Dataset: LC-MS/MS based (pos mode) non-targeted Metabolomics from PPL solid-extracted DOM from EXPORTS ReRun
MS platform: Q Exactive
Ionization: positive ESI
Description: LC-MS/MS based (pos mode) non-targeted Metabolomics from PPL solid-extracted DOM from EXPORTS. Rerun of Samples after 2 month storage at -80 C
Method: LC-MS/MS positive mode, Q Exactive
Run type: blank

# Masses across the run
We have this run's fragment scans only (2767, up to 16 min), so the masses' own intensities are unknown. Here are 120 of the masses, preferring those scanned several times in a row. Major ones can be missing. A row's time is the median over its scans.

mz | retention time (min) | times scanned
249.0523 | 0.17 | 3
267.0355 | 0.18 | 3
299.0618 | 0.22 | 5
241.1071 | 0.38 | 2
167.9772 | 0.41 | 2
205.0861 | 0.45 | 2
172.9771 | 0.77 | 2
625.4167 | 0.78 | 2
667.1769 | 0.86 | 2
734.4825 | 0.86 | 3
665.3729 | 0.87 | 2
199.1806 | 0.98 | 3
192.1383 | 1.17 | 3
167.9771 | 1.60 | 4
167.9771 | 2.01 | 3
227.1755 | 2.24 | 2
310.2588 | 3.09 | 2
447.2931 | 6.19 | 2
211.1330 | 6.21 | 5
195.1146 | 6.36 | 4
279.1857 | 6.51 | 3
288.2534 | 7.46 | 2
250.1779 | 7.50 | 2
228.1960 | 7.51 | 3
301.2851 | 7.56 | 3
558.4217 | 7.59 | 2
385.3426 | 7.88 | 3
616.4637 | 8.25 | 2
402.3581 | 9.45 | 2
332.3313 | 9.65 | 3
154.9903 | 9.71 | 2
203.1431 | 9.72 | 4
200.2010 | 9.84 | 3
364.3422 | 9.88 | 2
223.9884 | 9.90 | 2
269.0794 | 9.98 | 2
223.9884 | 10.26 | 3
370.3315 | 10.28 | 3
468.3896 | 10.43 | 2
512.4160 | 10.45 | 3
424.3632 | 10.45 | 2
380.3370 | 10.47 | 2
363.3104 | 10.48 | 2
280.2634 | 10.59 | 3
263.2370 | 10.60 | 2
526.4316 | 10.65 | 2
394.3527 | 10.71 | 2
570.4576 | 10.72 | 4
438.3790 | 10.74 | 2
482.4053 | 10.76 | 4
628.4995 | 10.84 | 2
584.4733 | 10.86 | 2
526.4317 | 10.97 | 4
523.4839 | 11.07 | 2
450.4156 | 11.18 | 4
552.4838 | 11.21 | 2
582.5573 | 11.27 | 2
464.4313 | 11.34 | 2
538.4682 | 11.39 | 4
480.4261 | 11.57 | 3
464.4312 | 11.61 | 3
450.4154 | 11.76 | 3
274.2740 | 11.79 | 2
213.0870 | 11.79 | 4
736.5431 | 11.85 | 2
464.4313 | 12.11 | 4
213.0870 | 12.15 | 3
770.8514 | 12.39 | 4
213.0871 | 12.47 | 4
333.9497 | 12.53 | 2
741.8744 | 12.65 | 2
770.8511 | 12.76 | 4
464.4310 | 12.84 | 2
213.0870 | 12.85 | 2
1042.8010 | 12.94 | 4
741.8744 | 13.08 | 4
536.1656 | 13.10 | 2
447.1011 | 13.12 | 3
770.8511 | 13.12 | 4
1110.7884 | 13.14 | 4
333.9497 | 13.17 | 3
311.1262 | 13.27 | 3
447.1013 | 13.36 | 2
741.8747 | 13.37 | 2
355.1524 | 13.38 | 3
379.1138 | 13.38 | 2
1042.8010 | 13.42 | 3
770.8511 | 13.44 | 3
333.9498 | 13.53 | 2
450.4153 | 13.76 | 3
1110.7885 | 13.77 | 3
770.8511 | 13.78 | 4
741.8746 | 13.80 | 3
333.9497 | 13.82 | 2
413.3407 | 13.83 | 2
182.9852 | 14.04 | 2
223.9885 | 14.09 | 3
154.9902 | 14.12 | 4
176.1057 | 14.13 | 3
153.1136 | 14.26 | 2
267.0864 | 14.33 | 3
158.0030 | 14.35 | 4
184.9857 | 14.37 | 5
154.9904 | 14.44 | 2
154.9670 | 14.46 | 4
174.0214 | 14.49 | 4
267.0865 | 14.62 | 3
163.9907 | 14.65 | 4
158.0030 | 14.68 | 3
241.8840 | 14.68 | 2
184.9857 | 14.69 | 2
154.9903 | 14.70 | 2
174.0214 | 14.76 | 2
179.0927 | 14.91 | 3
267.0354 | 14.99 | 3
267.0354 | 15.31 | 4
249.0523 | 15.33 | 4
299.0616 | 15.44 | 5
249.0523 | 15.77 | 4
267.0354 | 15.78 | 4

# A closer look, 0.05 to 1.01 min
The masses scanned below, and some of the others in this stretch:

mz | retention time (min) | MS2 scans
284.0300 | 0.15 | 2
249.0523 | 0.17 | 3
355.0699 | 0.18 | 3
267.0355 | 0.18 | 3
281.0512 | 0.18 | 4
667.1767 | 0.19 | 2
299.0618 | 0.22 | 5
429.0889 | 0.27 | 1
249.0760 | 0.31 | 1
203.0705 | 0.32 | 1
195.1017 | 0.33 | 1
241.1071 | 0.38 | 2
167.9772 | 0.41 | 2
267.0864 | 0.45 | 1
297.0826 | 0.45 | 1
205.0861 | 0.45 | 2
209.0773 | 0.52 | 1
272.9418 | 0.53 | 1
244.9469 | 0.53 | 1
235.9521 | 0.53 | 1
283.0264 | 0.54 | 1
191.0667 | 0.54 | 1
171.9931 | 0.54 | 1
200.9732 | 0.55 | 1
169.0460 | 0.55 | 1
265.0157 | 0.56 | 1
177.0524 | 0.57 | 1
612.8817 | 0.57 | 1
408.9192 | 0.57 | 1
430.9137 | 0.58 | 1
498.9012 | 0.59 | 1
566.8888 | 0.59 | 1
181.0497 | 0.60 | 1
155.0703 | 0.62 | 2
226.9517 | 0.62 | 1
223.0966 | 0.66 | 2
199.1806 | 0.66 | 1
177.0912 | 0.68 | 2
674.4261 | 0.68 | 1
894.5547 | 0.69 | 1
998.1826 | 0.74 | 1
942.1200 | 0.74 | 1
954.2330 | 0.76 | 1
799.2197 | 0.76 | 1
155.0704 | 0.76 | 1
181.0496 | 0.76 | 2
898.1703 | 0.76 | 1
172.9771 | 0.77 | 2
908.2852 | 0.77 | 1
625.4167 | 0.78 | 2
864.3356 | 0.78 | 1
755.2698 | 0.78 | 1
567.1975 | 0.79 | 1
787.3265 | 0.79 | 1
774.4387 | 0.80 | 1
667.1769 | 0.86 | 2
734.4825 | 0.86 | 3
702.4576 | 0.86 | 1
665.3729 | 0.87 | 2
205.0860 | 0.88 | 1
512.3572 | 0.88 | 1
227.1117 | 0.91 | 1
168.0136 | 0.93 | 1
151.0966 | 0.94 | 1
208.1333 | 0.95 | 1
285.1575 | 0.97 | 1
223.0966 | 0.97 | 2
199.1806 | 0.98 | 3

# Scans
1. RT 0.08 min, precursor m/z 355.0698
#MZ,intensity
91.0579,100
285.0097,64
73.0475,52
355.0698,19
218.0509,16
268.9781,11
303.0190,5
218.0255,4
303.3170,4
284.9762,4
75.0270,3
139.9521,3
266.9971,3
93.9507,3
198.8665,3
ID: Reads as siloxane background ion.

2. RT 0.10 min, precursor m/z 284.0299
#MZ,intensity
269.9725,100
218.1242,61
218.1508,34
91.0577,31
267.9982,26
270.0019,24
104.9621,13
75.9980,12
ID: Reads as inorganic or metal-containing ion. A better scan would help confirm this.

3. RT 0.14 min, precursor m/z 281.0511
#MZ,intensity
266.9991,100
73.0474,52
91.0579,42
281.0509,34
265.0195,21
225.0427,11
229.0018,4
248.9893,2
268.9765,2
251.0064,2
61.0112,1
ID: Reads as siloxane background ion.

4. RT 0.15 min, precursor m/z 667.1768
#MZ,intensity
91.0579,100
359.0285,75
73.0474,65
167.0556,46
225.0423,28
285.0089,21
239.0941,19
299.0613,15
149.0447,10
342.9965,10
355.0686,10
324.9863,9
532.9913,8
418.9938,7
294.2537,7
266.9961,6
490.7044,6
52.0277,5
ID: Reads as siloxane background ion.

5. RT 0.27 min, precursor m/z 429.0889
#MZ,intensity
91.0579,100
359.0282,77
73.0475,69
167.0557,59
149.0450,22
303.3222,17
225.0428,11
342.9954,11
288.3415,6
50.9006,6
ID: Reads as siloxane background ion.

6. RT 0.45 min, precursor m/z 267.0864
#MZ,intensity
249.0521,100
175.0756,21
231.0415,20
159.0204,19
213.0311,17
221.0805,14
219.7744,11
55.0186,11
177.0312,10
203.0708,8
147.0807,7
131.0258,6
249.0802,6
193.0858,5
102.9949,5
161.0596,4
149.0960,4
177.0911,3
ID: C13H15O6+; most likely C13H14O6 as [M+H]+. No structure assigned. Much of the strong signal is not assigned to this ion.

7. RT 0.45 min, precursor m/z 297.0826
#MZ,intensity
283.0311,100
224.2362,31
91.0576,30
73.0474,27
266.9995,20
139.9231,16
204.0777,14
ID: Probably not a sample metabolite as such: iron adduct ion, FeC10H25O4S+.

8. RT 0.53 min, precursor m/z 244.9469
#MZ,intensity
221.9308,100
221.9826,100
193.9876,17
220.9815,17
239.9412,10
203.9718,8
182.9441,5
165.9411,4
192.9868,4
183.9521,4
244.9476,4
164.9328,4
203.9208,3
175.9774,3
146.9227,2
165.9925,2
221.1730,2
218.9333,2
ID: Reads as inorganic or metal-containing ion.

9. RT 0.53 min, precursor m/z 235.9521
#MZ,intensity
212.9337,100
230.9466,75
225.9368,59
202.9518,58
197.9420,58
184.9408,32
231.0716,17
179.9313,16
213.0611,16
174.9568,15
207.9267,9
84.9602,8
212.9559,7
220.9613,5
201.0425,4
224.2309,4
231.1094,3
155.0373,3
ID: Reads as inorganic or metal-containing ion.

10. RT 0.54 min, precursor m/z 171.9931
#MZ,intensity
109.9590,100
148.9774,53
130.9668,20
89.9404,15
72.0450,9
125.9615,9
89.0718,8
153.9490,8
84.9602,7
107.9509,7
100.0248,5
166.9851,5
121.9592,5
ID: Reads as inorganic or metal-containing ion.

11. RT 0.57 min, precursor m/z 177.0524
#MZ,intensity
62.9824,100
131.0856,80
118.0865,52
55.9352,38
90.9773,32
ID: The ion is C8H10NaO3+. Another ion of the same compound would help confirm this.

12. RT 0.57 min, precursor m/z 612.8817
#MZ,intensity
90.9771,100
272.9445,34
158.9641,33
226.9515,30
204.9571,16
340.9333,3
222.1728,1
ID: Reads as inorganic or metal-containing ion.

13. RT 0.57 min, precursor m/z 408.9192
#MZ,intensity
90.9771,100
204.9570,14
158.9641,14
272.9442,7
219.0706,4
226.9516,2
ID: Reads as inorganic or metal-containing ion.

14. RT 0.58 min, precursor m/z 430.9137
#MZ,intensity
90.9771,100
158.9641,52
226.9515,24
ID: Reads as salt cluster ion.

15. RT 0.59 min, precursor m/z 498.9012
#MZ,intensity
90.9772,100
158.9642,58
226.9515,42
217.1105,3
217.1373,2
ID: Reads as salt cluster ion.

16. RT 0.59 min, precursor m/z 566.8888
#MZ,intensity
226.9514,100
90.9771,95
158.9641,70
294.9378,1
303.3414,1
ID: Reads as salt cluster ion.

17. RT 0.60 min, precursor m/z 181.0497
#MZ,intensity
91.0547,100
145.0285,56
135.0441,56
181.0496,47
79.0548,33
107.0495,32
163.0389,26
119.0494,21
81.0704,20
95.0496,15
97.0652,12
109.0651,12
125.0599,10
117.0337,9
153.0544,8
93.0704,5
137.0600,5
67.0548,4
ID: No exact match. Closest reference: Cantharidin, CC12C(=O)OC(=O)C1(C)C1CCC2O1 ([M+H]+ 197.0808), shifted by -16.0313 (-CH4). Likely C9H8O4, observed as [M+H]+. The link is tentative.
Peak assignments: 67.0548 C5H7+; 79.0548 C6H7+; 81.0704 C6H9+; 91.0547 C7H7+; 93.0704 C7H9+; 95.0496 C6H7O+; 107.0495 C7H7O+; 109.0651 C7H9O+; 117.0337 C8H5O+; 125.0599 C7H9O2+; 135.0441 C8H7O2+; 137.0600 C8H9O2+; 153.0544 C8H9O3+; 163.0389 C9H7O3+; 181.0496 C9H9O4+ precursor

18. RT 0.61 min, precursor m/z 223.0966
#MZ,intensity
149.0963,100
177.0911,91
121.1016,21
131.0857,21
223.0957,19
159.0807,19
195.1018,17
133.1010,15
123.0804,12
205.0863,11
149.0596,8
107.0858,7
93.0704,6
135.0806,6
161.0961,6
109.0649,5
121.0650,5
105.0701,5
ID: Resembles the [M+H]+ spectrum of Cantharidin (CC12C(=O)OC(=O)C1(C)C1CCC2O1, m/z 197.0808); the precursor differs by +C2H2. That gives C12H14O4 ([M+H]+). Suggests C2H2 more (two carbons and a double bond). The formula is firmer than the structure.
Peak assignments: 93.0704 C7H9+; 105.0701 C8H9+; 107.0858 C8H11+; 109.0649 C7H9O+; 121.0650 C8H9O+; 121.1016 C9H13+; 123.0804 C8H11O+; 131.0857 C10H11+; 133.1010 C10H13+; 135.0806 C9H11O+; 149.0596 C9H9O2+; 149.0963 C10H13O+; 159.0807 C11H11O+; 177.0911 C11H13O2+; 195.1018 C11H15O3+; 205.0863 C12H13O3+; 223.0957 C12H15O4+ precursor

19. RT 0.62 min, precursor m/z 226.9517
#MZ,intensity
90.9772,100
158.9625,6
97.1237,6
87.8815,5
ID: Reads as salt cluster ion.

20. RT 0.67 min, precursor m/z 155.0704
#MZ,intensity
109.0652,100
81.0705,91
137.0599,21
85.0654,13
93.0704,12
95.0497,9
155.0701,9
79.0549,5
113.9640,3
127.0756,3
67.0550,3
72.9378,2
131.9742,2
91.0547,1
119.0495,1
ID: The ion is C8H11O3+.
Peak assignments: 79.0549 C6H7+; 81.0705 C6H9+; 85.0654 C5H9O+; 93.0704 C7H9+; 95.0497 C6H7O+; 109.0652 C7H9O+; 137.0599 C8H9O2+; 155.0701 C8H11O3+ precursor

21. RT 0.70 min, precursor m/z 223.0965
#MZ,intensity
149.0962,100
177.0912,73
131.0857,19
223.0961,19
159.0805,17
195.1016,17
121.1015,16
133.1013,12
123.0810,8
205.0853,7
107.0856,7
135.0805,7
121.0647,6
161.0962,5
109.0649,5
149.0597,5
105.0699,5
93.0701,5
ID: C12H15O4+; most likely C12H14O4 as [M+H]+. No structure assigned.
Peak assignments: 93.0701 C7H9+; 105.0699 C8H9+; 107.0856 C8H11+; 109.0649 C7H9O+; 121.0647 C8H9O+; 121.1015 C9H13+; 123.0810 C8H11O+; 131.0857 C10H11+; 133.1013 C10H13+; 135.0805 C9H11O+; 149.0597 C9H9O2+; 149.0962 C10H13O+; 159.0805 C11H11O+; 161.0962 C11H13O+; 177.0912 C11H13O2+; 195.1016 C11H15O3+; 223.0961 C12H15O4+ precursor

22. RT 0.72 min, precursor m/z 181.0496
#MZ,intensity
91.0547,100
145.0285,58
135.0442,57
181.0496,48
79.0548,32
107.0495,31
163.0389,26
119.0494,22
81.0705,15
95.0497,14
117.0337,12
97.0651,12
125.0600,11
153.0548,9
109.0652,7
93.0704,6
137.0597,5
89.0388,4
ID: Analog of Cantharidin (CC12C(=O)OC(=O)C1(C)C1CCC2O1); mass difference -16.0313, -CH4. Formula C9H8O4, [M+H]+. Treat the relationship as a lead only.
Peak assignments: 79.0548 C6H7+; 81.0705 C6H9+; 89.0388 C7H5+; 91.0547 C7H7+; 93.0704 C7H9+; 95.0497 C6H7O+; 107.0495 C7H7O+; 109.0652 C7H9O+; 117.0337 C8H5O+; 125.0600 C7H9O2+; 135.0442 C8H7O2+; 137.0597 C8H9O2+; 153.0548 C8H9O3+; 163.0389 C9H7O3+; 181.0496 C9H9O4+ precursor

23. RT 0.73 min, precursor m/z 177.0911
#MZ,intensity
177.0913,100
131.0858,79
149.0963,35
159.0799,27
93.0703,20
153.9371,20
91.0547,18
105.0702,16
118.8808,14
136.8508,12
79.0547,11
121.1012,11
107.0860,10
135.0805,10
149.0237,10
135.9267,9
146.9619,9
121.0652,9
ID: The ion is C11H13O2+.
Peak assignments: 79.0547 C6H7+; 91.0547 C7H7+; 93.0703 C7H9+; 105.0702 C8H9+; 107.0860 C8H11+; 121.0652 C8H9O+; 121.1012 C9H13+; 131.0858 C10H11+; 135.0805 C9H11O+; 149.0963 C10H13O+; 177.0913 C11H13O2+ precursor

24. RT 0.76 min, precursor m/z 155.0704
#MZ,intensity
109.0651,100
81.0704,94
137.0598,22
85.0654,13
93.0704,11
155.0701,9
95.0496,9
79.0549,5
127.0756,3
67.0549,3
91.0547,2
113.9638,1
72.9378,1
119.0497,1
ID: C8H11O3+; most likely C8H10O3 as [M+H]+. No structure assigned.
Peak assignments: 79.0549 C6H7+; 81.0704 C6H9+; 85.0654 C5H9O+; 93.0704 C7H9+; 95.0496 C6H7O+; 109.0651 C7H9O+; 137.0598 C8H9O2+; 155.0701 C8H11O3+ precursor

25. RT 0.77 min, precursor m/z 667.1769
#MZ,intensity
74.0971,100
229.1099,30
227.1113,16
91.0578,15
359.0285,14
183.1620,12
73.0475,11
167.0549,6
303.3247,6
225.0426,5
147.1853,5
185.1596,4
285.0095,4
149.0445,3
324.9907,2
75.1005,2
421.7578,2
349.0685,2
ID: Reads as siloxane background ion. A better scan would help confirm this.

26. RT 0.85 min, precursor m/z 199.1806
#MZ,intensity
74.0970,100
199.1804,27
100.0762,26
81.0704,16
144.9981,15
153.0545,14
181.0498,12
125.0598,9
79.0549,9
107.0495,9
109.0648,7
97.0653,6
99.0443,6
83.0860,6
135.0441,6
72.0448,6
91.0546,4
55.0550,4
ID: C11H23N2O+; most likely C11H22N2O as [M+H]+. No structure assigned.
Peak assignments: 72.0448 C3H6NO+; 74.0970 C4H12N+; 79.0549 C6H7+; 81.0704 C6H9+; 83.0860 C6H11+; 91.0546 C7H7+; 97.0653 C6H9O+; 100.0762 C5H10NO+; 107.0495 C7H7O+; 109.0648 C7H9O+; 199.1804 C11H23N2O+ precursor
Structure candidates for C11H22N2O [M+H]+, most likely first: 3-cyclohexyl-1,1-diethylurea, CCN(CC)C(=O)NC1CCCCC1 (0.29); other (0.71)

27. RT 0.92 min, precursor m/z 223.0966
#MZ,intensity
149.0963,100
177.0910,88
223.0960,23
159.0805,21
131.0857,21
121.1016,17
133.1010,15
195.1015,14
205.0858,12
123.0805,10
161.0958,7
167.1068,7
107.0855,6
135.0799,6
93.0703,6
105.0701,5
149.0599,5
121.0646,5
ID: C12H15O4+; most likely C12H14O4 as [M+H]+. No structure assigned.
Peak assignments: 93.0703 C7H9+; 105.0701 C8H9+; 107.0855 C8H11+; 121.0646 C8H9O+; 121.1016 C9H13+; 123.0805 C8H11O+; 131.0857 C10H11+; 133.1010 C10H13+; 135.0799 C9H11O+; 149.0599 C9H9O2+; 149.0963 C10H13O+; 159.0805 C11H11O+; 161.0958 C11H13O+; 167.1068 C10H15O2+; 177.0910 C11H13O2+; 195.1015 C11H15O3+; 205.0858 C12H13O3+; 223.0960 C12H15O4+ precursor

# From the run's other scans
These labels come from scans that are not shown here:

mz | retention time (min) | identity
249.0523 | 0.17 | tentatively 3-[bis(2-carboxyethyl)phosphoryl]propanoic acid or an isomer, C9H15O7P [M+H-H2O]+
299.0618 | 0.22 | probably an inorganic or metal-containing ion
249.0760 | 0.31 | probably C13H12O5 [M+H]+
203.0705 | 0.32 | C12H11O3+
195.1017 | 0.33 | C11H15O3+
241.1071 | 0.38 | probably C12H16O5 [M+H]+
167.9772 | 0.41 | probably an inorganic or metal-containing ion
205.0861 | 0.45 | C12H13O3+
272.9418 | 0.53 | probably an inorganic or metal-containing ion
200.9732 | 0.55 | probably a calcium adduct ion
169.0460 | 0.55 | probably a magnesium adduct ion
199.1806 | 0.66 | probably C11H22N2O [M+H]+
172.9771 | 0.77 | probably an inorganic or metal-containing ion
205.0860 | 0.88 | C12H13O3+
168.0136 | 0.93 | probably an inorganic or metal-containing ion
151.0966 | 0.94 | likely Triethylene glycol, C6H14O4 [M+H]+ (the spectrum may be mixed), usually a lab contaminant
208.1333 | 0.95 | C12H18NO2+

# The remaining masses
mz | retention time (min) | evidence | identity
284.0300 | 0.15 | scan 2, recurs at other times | probably an inorganic or metal-containing ion (perhaps background, or a peak's tail)
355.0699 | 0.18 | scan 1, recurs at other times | probably a siloxane background ion (perhaps background, or a peak's tail)
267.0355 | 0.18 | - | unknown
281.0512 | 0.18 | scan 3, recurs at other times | probably a siloxane background ion (perhaps background, or a peak's tail)
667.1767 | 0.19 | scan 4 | probably a siloxane background ion
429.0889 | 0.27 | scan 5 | probably a siloxane background ion
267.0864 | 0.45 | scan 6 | probably C13H14O6 [M+H]+ (the spectrum may be mixed)
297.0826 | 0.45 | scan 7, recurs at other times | probably an iron adduct ion (perhaps background, or a peak's tail)
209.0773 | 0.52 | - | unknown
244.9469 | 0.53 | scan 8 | probably an inorganic or metal-containing ion
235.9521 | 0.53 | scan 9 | probably an inorganic or metal-containing ion
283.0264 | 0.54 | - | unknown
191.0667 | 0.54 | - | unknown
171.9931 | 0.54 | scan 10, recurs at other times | probably an inorganic or metal-containing ion (perhaps background, or a peak's tail)
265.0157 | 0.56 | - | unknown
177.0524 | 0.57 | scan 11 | probably C8H10NaO3+
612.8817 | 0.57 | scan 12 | probably an inorganic or metal-containing ion
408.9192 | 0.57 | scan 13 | probably an inorganic or metal-containing ion
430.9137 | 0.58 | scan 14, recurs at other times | probably a salt cluster ion (perhaps background, or a peak's tail)
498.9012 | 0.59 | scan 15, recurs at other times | probably a salt cluster ion (perhaps background, or a peak's tail)
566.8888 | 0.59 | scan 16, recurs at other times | probably a salt cluster ion (perhaps background, or a peak's tail)
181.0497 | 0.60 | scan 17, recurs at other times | probably C9H8O4 [M+H]+ (perhaps background, or a peak's tail)
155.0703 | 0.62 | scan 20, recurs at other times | C8H11O3+ (perhaps background, or a peak's tail)
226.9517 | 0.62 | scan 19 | probably a salt cluster ion
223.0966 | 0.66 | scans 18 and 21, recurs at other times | probably C12H14O4 [M+H]+ (perhaps background, or a peak's tail)
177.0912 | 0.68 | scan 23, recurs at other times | C11H13O2+ (perhaps background, or a peak's tail)
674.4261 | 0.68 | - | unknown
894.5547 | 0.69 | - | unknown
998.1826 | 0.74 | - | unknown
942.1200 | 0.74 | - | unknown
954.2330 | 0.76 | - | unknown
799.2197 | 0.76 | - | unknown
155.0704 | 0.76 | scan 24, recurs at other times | probably C8H10O3 [M+H]+ (perhaps background, or a peak's tail)
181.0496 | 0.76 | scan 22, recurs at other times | probably C9H8O4 [M+H]+ (perhaps background, or a peak's tail)
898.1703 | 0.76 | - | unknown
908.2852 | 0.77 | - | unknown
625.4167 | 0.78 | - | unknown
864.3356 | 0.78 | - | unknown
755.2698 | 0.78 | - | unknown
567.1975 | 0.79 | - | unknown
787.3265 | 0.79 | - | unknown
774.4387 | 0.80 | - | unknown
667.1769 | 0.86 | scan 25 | probably a siloxane background ion
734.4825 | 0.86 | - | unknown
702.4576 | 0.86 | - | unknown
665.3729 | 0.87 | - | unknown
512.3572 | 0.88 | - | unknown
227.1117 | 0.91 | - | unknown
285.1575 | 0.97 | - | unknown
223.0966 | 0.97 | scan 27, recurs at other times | probably C12H14O4 [M+H]+ (perhaps background, or a peak's tail)
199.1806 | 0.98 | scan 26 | probably C11H22N2O [M+H]+